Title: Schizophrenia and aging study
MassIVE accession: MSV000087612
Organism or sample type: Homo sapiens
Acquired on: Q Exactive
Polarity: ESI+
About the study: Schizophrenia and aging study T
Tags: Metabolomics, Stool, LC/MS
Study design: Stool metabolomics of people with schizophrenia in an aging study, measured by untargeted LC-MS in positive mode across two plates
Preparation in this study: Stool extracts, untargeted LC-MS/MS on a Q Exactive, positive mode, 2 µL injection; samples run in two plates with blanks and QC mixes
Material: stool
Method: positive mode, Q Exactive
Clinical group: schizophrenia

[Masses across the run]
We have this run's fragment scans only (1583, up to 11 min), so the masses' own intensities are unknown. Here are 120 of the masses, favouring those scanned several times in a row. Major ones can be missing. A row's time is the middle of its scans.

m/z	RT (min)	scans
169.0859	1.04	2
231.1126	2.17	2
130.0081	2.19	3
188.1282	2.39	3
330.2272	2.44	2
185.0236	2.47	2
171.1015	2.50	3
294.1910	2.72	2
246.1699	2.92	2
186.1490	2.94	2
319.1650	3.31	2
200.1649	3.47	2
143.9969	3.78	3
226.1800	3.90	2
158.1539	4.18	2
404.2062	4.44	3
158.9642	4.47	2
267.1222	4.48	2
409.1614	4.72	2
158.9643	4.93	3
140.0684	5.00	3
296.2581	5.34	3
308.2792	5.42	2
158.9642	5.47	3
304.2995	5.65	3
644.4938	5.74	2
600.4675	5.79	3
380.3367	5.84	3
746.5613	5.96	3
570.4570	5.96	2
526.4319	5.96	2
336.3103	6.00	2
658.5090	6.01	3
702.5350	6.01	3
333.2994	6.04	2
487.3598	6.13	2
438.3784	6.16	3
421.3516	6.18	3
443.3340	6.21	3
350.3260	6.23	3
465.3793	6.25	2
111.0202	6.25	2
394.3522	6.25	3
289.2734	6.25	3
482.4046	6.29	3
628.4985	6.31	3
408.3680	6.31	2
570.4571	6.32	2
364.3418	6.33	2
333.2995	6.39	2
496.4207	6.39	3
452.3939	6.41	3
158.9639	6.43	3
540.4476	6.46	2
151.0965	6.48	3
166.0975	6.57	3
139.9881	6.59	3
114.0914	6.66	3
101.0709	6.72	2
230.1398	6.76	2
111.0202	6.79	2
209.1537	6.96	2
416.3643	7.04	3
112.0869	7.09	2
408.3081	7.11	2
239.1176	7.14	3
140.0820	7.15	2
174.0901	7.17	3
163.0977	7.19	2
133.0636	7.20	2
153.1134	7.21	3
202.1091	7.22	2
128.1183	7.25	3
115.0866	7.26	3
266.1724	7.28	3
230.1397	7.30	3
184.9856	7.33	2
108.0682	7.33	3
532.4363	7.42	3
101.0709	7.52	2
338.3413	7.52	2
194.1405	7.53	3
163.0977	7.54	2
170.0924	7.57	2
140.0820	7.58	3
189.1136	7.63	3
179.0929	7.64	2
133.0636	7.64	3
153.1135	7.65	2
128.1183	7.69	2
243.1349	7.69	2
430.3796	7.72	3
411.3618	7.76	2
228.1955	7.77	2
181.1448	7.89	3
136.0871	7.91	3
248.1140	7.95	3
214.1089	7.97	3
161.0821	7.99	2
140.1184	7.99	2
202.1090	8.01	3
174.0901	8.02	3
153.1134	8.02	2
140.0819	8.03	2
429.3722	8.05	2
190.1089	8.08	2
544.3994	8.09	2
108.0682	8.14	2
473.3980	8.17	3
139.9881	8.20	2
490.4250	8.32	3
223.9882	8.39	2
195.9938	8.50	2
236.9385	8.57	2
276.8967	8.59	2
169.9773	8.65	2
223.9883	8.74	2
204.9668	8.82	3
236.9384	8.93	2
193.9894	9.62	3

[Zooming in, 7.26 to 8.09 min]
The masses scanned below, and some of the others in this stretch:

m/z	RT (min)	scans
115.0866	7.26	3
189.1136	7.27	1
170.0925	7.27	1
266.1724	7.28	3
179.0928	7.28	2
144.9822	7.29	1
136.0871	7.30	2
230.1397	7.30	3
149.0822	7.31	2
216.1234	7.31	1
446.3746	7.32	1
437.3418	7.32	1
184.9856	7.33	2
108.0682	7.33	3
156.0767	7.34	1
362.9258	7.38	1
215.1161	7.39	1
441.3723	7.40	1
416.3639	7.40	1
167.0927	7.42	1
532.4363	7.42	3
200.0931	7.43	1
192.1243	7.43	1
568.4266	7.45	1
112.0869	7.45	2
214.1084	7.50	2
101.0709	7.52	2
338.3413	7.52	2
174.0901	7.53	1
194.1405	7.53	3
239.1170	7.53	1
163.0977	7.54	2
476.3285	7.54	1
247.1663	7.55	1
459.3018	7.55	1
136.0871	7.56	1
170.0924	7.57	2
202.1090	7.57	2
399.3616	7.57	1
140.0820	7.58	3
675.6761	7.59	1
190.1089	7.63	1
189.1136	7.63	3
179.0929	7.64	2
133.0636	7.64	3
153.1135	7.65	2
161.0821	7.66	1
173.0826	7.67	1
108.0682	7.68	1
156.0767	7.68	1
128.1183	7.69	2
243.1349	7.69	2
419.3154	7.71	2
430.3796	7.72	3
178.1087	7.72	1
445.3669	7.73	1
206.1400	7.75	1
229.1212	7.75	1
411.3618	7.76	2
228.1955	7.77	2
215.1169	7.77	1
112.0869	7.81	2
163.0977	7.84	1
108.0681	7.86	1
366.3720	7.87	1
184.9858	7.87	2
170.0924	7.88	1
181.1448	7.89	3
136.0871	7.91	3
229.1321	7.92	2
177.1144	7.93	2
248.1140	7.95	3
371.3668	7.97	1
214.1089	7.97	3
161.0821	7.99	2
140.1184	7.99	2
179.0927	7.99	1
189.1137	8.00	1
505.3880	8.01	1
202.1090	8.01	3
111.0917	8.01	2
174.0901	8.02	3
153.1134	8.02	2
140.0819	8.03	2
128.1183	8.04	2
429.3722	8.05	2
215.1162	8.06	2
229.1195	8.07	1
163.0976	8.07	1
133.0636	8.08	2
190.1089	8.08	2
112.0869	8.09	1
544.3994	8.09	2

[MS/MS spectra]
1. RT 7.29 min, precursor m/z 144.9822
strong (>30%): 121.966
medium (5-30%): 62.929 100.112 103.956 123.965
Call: Likely inorganic or metal-containing ion.

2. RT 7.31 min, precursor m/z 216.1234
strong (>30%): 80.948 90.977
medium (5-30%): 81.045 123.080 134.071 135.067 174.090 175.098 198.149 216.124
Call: By mass alone: 135.067 C6H7N4+, 134.071 C7H8N3+, 123.080 C8H11O+, 81.045 C4H5N2+. No confident formula. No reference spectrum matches.

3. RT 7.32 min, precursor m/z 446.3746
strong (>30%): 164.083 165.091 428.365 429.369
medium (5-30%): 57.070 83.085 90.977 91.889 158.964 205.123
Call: Mass differences fit H2O to 428.365. By mass alone: 165.091 C10H13O2+, 83.085 C6H11+, 57.070 C4H9+. Candidate ion formulas, none certain: C27H48N3O2+ 0.63. The first would be C27H47N3O2 as [M+H]+. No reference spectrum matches.

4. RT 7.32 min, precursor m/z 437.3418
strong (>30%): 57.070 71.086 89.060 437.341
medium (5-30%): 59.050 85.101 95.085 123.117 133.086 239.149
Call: Best ion formula, uncertain: C30H45O2+. This scan alone may not settle the call.
Candidates for C30H44O2 [M+H]+, with the chance of each: 2-phytyl-1,4-naphthoquinone, CC(=CCC1=CC(=O)c2ccccc2C1=O)CCCC(C)CCCC(C)CCCC(C)C (0.27); not listed (0.73)

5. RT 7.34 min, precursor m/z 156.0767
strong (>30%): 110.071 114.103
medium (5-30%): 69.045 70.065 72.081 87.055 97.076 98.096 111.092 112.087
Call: Mass differences fit CO2 to 112.087, CH2O2 to 110.071. Fragments: 110.071 C5H8N3+, 97.076 C5H9N2+, 87.055 C3H7N2O+, 72.081 C4H10N+, 70.065 C4H8N+, 69.045 C3H5N2+. Tentatively histidine, NC(Cc1c[nH]cn1)C(=O)O (C6H9N3O2, [M+H]+).
Candidates for C6H9N3O2 [M+H]+, with the chance of each: histidine, NC(Cc1c[nH]cn1)C(=O)O (0.63); not listed (0.37)

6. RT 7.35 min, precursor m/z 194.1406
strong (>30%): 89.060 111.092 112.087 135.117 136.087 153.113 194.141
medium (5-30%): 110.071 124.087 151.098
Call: Best ion formula, uncertain: C9H16N5+. This scan alone may not settle the call.

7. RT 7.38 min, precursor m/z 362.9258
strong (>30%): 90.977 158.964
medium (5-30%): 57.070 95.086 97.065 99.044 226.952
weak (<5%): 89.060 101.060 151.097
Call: Likely salt cluster ion.

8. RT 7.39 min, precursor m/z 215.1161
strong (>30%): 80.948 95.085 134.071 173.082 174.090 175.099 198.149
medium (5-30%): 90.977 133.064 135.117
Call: By mass alone: 173.082 C9H9N4+, 135.117 C10H15+, 95.085 C7H11+. No confident formula. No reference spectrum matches.

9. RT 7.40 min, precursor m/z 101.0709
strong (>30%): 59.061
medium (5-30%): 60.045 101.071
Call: Mass differences fit C2H2O to 59.061. Assigned product ions: 60.045 C2H6NO+, 59.061 C2H7N2+. Likely formula C4H8N2O ([M+H]+, ion C4H9N2O+).

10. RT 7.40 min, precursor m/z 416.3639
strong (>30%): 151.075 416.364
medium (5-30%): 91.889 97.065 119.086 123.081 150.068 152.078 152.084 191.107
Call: By mass alone: 151.075 C9H11O2+, 123.081 C8H11O+, 119.086 C9H11+, 97.065 C6H9O+. No confident formula. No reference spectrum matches.

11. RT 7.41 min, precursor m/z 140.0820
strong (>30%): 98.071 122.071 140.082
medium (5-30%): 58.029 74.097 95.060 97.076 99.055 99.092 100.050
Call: Mass differences fit H2O to 122.071, C2H2O to 98.071, HNCO to 97.076, CH3NO to 95.060. Assigned product ions: 122.071 C6H8N3+, 99.055 C4H7N2O+, 98.071 C4H8N3+, 95.060 C5H7N2+. Likely formula C6H9N3O ([M+H]+, ion C6H10N3O+).

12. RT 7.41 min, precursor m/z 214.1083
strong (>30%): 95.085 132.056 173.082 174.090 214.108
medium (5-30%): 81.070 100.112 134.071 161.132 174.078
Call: Peaks explained: 173.082 C9H9N4+, 134.071 C7H8N3+, 132.056 C7H6N3+, 81.070 C6H9+. Best ion formula, uncertain: C11H12N5+.

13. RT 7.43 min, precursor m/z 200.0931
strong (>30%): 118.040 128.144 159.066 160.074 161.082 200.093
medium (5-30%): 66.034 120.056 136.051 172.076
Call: Best ion formula, uncertain: C10H10N5+. The call may need more than this one scan.

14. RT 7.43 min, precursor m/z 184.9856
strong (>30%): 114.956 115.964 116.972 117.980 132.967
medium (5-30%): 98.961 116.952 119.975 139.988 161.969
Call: Likely inorganic or metal-containing ion. This scan alone may not settle the call.

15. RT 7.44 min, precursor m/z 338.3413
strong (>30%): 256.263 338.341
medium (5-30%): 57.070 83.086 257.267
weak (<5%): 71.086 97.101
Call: Peaks explained: 256.263 C16H34NO+, 97.101 C7H13+, 83.086 C6H11+, 71.086 C5H11+, 57.070 C4H9+. [M+H]+ of C22H43NO; probably N-cyclohexylhexadecanamide, CCCCCCCCCCCCCCCC(=O)NC1CCCCC1 or a near isomer.

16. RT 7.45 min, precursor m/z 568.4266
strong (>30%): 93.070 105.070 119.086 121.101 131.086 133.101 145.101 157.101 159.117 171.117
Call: By mass alone: 159.117 C12H15+, 157.101 C12H13+, 145.101 C11H13+, 133.101 C10H13+, 119.086 C9H11+. No confident formula. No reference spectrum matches.

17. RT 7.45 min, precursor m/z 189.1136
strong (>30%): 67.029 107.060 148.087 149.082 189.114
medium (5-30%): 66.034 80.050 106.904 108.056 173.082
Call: Peaks explained: 149.082 C7H9N4+, 148.087 C8H10N3+, 108.056 C5H6N3+, 107.060 C6H7N2+, 67.029 C3H3N2+, 66.034 C4H4N+. Best ion formula, uncertain: C10H13N4+.

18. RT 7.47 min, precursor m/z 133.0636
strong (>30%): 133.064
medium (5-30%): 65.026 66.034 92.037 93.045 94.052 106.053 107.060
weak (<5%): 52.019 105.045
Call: Mass differences fit HCN to 106.053. By mass alone: 105.045 C6H5N2+, 93.045 C5H5N2+, 66.034 C4H4N+. No confident formula. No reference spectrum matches.

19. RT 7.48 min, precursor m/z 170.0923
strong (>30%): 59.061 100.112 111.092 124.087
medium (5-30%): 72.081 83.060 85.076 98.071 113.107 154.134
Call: Mass differences fit CH2O2 to 124.087. Fragment formulas: 124.087 C6H10N3+, 111.092 C6H11N2+, 83.060 C4H7N2+, 59.061 C2H7N2+. Likely formula C7H11N3O2 ([M+H]+, ion C7H12N3O2+).
Candidates, with the chance of each: 1-Methyl-L-histidine, Cn1cnc(CC(N)C(=O)O)c1 as [M+H]+ (0.06); 3-methylhistidine, C[n+]1c[nH]cc1CC(N)C(=O)O as [M+H]+ (0.06); 2-(1H-imidazol-5-ylmethylamino)propanoic acid, CC(NCc1cnc[nH]1)C(=O)O as [M+H]+ (0.04); not listed (0.84)

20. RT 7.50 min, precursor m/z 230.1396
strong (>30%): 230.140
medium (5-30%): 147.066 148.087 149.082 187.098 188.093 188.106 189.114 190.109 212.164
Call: Mass differences fit C3H6 to 188.093. Best ion formula, uncertain: C12H16N5+. This scan alone may not settle the call.

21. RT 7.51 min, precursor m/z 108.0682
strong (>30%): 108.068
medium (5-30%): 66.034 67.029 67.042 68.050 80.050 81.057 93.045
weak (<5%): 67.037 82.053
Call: Mass differences fit HCN to 81.057. By mass alone: 93.045 C5H5N2+, 80.050 C5H6N+, 68.050 C4H6N+, 67.029 C3H3N2+, 66.034 C4H4N+. No confident formula. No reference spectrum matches.

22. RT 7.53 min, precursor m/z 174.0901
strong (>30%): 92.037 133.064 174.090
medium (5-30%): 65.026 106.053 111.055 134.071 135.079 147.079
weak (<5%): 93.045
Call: Mass differences fit HCN to 147.079. By mass alone: 134.071 C7H8N3+. No confident formula. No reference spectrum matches.

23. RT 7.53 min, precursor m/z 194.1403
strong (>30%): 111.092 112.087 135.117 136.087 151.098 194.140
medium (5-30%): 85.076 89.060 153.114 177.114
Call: Mass differences fit NH3 to 177.114. Composition C9H16N5+; not identified further. This scan alone may not settle the call.

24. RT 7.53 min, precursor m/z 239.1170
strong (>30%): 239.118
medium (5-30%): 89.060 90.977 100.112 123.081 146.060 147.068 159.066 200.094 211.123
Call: Mass differences fit CO to 211.123. Best ion formula, uncertain: C15H15N2O+. This scan alone may not settle the call.
Candidates for C15H14N2O [M+H]+, with the chance of each: Semaxanib, Cc1cc(C)c(C=C2C(O)=Nc3ccccc32)[nH]1 (0.12); not listed (0.88)

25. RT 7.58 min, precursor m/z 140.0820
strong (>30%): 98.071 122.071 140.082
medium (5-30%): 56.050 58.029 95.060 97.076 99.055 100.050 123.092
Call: Mass differences fit H2O to 122.071, C2H2O to 98.071, CH3NO to 95.060. Peaks explained: 122.071 C6H8N3+, 99.055 C4H7N2O+, 98.071 C4H8N3+, 97.076 C5H9N2+, 95.060 C5H7N2+, 58.029 C2H4NO+. Likely formula C6H9N3O ([M+H]+, ion C6H10N3O+).

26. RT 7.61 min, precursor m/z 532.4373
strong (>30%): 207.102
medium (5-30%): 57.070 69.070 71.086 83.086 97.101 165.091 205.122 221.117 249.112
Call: Best ion formula, uncertain: C33H58NO4+. This scan alone may not settle the call.
Candidates for C33H54O4 [M+NH4]+, with the chance of each: C=C(CCCC(C)CCCC(C)CCCC(C)C)CCc1c(C)c(OC(C)=O)c(C)c(C)c1OC(C)=O (in silico) (0.07); CCCCCCCCCCCCCCCCC(C)=CCc1c(C)c(OC(C)=O)c(C)c(C)c1OC(C)=O (0.03); not listed (0.90)

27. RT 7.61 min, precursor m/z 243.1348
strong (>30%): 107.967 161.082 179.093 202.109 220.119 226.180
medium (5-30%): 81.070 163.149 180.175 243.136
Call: Composition C12H15N6+; not identified further. This ion alone may not settle the call. Much of the strong signal is not assigned to this ion.

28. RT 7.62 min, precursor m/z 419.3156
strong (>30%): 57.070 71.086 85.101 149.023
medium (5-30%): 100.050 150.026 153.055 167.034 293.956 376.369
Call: Candidate ion formulas, none certain: C26H43O4+ 0.78. The first would be C26H42O4 as [M+H]+. Under C26H43O4+: fragments: 149.023 C8H5O3+, 71.086 C5H11+, 57.070 C4H9+. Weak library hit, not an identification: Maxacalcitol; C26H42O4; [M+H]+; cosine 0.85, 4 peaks.

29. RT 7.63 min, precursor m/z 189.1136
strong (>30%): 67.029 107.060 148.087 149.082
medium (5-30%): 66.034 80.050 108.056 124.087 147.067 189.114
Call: Fragments: 149.082 C7H9N4+, 148.087 C8H10N3+, 107.060 C6H7N2+, 80.050 C5H6N+, 67.029 C3H3N2+, 66.034 C4H4N+. Best ion formula, uncertain: C10H13N4+.

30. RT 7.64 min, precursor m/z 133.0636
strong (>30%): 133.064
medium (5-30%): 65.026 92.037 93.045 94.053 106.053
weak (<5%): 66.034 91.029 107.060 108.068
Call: Mass differences fit HCN to 106.053. By mass alone: 93.045 C5H5N2+, 91.029 C5H3N2+, 66.034 C4H4N+. No confident formula. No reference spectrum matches.

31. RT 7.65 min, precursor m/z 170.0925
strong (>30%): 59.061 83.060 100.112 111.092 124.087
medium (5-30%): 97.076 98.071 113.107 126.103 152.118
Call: Mass differences fit CO2 to 126.103, CH2O2 to 124.087. Fragments: 124.087 C6H10N3+, 111.092 C6H11N2+, 59.061 C2H7N2+. Likely formula C7H11N3O2 ([M+H]+, ion C7H12N3O2+).
Candidates, with the chance of each: 1-Methyl-L-histidine, Cn1cnc(CC(N)C(=O)O)c1 as [M+H]+ (0.06); 3-methylhistidine, C[n+]1c[nH]cc1CC(N)C(=O)O as [M+H]+ (0.06); 2-(1H-imidazol-5-ylmethylamino)propanoic acid, CC(NCc1cnc[nH]1)C(=O)O as [M+H]+ (0.04); not listed (0.84)

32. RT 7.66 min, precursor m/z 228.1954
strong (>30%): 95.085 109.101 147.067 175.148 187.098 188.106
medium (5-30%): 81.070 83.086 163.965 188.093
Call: Assigned ions: 175.148 C13H19+, 109.101 C8H13+, 95.085 C7H11+, 83.086 C6H11+. Best ion formula, uncertain: C13H26NO2+. Much of the strong signal is not assigned to this ion.

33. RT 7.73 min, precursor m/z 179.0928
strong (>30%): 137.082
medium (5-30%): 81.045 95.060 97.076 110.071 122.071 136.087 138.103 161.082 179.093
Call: Mass differences fit C2H2O to 137.082. Peaks explained: 161.082 C8H9N4+, 137.082 C6H9N4+, 136.087 C7H10N3+, 110.071 C5H8N3+, 97.076 C5H9N2+, 95.060 C5H7N2+. Likely formula C8H10N4O ([M+H]+, ion C8H11N4O+).

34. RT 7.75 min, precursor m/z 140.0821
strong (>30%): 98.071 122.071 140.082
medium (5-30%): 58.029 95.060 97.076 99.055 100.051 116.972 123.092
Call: Mass differences fit H2O to 122.071, C2H2O to 98.071, HNCO to 97.076, CH3NO to 95.060. Fragment formulas: 122.071 C6H8N3+, 100.051 C3H6N3O+, 98.071 C4H8N3+, 95.060 C5H7N2+. Likely formula C6H9N3O ([M+H]+, ion C6H10N3O+).

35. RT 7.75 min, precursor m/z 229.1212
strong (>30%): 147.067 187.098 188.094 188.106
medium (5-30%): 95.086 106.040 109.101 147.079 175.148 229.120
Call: By mass alone: 147.067 C7H7N4+, 109.101 C8H13+, 106.040 C5H4N3+, 95.086 C7H11+. No confident formula. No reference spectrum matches.

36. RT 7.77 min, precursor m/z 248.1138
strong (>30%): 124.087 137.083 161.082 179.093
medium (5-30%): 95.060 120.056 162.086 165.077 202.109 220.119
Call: Mass differences fit CO to 220.119, CH2O2 to 202.109. Fragment formulas: 220.119 C10H14N5O+, 202.109 C10H12N5+, 179.093 C8H11N4O+, 161.082 C8H9N4+, 137.083 C6H9N4+, 124.087 C6H10N3+. Best ion formula, uncertain: C11H14N5O2+.

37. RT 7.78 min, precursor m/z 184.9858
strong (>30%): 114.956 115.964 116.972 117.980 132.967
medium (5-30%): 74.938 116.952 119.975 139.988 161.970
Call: Likely inorganic or metal-containing ion.

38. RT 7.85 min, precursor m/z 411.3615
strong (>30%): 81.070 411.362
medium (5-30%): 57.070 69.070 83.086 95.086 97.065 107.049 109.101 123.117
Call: Assigned ions: 107.049 C7H7O+, 97.065 C6H9O+, 95.086 C7H11+, 83.086 C6H11+, 81.070 C6H9+, 57.070 C4H9+. Likely formula C29H46O ([M+H]+, ion C29H47O+).
Candidates, with the chance of each: Stigmasta-3,5-dien-7-one, CCC(CCC(C)C1CCC2C3C(=O)C=C4C=CCCC4(C)C3CCC12C)C(C)C as [M+H]+ (0.32); CCC(CCC(C)C1CCC2C3C(=O)C=C4CC(O)CCC4(C)C3CCC12C)C(C)C as [M+H-H2O]+ (0.06); Stigmasta-4,6-dien-3-one, CCC(CCC(C)C1CCC2C3C=CC4=CC(=O)CCC4(C)C3CCC12C)C(C)C as [M+H]+ (0.04); not listed (0.58)

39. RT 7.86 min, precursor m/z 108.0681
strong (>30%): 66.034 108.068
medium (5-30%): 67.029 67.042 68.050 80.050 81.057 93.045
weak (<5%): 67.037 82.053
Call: Mass differences fit HCN to 81.057. By mass alone: 93.045 C5H5N2+, 80.050 C5H6N+, 68.050 C4H6N+, 67.029 C3H3N2+, 66.034 C4H4N+. No confident formula. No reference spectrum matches.

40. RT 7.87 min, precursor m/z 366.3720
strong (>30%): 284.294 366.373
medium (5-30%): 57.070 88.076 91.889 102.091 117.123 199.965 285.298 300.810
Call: Likely formula C24H47NO ([M+H]+, ion C24H48NO+). This scan alone may not settle the call.
Candidates for C24H47NO [M+H]+, with the chance of each: N-cyclohexyloctadecanamide, CCCCCCCCCCCCCCCCCC(=O)NC1CCCCC1 (0.43); not listed (0.57)

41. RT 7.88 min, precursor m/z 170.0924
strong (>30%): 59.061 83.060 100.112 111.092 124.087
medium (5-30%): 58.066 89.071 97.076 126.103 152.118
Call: Mass differences fit CO2 to 126.103, CH2O2 to 124.087. Assigned product ions: 126.103 C6H12N3+, 124.087 C6H10N3+, 111.092 C6H11N2+, 97.076 C5H9N2+, 83.060 C4H7N2+, 59.061 C2H7N2+. Likely formula C7H11N3O2 ([M+H]+, ion C7H12N3O2+).
Candidates, with the chance of each: 1-Methyl-L-histidine, Cn1cnc(CC(N)C(=O)O)c1 as [M+H]+ (0.06); 3-methylhistidine, C[n+]1c[nH]cc1CC(N)C(=O)O as [M+H]+ (0.06); 2-(1H-imidazol-5-ylmethylamino)propanoic acid, CC(NCc1cnc[nH]1)C(=O)O as [M+H]+ (0.04); not listed (0.84)

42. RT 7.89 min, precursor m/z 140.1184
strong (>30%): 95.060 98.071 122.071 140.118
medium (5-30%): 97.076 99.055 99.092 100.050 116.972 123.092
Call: Mass differences fit NH3 to 123.092, C3H6 to 98.071, C2H7N to 95.060. Fragments: 98.071 C4H8N3+, 95.060 C5H7N2+. Likely formula C7H13N3 ([M+H]+, ion C7H14N3+).

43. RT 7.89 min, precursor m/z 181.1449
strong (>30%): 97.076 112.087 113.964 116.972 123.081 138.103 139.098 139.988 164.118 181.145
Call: Mass differences fit NH3 to 164.118, C3H6 to 139.098. Composition C9H17N4+; not identified further. This scan alone may not settle the call.

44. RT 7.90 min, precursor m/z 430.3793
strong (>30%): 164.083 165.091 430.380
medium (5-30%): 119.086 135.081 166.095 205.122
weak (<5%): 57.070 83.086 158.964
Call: By mass alone: 165.091 C10H13O2+, 135.081 C9H11O+, 119.086 C9H11+. No confident formula. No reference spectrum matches.

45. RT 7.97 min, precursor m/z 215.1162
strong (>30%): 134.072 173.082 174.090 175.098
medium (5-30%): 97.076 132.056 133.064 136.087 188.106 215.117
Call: Mass differences fit HCN to 188.106. By mass alone: 173.082 C9H9N4+, 136.087 C7H10N3+, 97.076 C5H9N2+. No confident formula. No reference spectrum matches.

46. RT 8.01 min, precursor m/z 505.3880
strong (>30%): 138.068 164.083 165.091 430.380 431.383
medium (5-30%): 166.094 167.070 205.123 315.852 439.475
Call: Candidate ion formulas, none certain: C31H53O5+ 0.63. The first would be C31H52O5 as [M+H]+. Under C31H53O5+: assigned ions: 205.123 C13H17O2+, 167.070 C9H11O3+, 165.091 C10H13O2+. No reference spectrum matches.

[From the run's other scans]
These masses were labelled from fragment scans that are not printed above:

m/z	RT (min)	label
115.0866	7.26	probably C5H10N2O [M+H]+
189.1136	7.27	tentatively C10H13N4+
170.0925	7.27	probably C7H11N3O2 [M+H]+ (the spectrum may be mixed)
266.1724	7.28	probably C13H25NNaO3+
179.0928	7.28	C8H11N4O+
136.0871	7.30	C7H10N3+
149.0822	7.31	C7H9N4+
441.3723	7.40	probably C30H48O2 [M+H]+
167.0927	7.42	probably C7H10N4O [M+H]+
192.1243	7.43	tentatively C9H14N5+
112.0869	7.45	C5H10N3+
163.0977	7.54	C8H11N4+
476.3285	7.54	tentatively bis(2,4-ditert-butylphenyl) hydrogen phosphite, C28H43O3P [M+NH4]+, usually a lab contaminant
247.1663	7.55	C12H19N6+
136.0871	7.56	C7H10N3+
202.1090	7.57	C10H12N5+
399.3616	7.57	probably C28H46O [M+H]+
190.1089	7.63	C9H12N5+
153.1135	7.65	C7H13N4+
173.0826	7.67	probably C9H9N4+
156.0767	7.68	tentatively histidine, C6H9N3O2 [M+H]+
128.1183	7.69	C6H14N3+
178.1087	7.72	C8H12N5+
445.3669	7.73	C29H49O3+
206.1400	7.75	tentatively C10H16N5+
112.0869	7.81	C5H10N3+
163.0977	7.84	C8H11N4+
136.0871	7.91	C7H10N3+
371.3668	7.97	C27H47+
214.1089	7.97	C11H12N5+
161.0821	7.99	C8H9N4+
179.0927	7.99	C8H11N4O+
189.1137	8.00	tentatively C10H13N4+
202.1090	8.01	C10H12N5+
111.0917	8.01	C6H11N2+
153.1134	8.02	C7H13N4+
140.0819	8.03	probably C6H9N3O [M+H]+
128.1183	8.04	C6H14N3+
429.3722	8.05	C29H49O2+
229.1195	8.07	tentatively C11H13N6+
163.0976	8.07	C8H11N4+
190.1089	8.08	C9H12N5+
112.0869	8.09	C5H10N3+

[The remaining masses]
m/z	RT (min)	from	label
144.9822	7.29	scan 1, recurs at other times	probably an inorganic or metal-containing ion (perhaps background, or a peak's tail)
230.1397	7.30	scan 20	tentatively C12H16N5+
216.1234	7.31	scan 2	unlabelled
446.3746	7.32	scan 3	unlabelled
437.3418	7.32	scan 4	tentatively C30H45O2+
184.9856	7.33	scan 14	probably an inorganic or metal-containing ion
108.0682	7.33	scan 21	unlabelled
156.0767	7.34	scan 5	tentatively histidine, C6H9N3O2 [M+H]+
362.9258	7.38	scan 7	probably a salt cluster ion
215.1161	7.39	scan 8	unlabelled
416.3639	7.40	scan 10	unlabelled
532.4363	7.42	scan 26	tentatively C33H58NO4+
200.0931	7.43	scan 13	tentatively C10H10N5+
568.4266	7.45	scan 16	unlabelled
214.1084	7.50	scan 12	tentatively C11H12N5+
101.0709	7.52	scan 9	probably C4H8N2O [M+H]+
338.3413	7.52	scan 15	likely N-cyclohexylhexadecanamide or an isomer, C22H43NO [M+H]+, usually a lab contaminant
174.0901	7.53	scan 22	unlabelled
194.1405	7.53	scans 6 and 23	tentatively C9H16N5+
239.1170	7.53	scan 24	tentatively C15H15N2O+
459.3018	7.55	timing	probably [M+H]+ of the molecule that gives 476.3285 (C28H43O3P), usually a lab contaminant
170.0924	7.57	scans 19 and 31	probably C7H11N3O2 [M+H]+
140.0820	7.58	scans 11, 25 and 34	probably C6H9N3O [M+H]+
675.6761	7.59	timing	probably [2M+H]+ of the molecule that gives 338.3413 (likely N-cyclohexylhexadecanamide or an isomer), usually a lab contaminant
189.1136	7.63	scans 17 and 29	tentatively C10H13N4+
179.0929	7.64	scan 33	probably C8H10N4O [M+H]+
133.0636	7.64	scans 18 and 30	unlabelled
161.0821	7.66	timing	probably [M+H-H2O]+ of the molecule that gives 179.0929 (C8H10N4O)
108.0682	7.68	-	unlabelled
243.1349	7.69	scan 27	probably C12H15N6+ (the spectrum may be mixed)
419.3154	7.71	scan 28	unlabelled
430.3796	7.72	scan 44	unlabelled
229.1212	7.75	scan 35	unlabelled
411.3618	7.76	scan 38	probably C29H46O [M+H]+
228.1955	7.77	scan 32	tentatively C13H26NO2+ (the spectrum may be mixed)
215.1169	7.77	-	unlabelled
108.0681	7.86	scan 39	unlabelled
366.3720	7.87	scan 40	probably C24H47NO [M+H]+
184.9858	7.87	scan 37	probably an inorganic or metal-containing ion
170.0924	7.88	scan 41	probably C7H11N3O2 [M+H]+
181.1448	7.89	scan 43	probably C9H17N4+
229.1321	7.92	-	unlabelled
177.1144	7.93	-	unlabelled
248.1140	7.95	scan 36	tentatively C11H14N5O2+
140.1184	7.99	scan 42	probably C7H13N3 [M+H]+
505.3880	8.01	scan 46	unlabelled
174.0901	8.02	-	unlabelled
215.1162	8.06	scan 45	unlabelled
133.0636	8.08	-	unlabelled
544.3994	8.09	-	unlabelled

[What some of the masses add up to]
- At 7.52 min, 2 masses probably come from one molecule, likely N-cyclohexylhexadecanamide or an isomer (C22H43NO), usually a lab contaminant: 338.3413 [M+H]+ and 675.6761 [2M+H]+.
- At 7.54 min, 2 masses probably come from one molecule, tentatively bis(2,4-ditert-butylphenyl) hydrogen phosphite (C28H43O3P), usually a lab contaminant: 476.3285 [M+NH4]+ and 459.3018 [M+H]+.
- At 7.64 min, 2 masses probably come from one molecule, C8H10N4O: 179.0929 [M+H]+ and 161.0821 [M+H-H2O]+.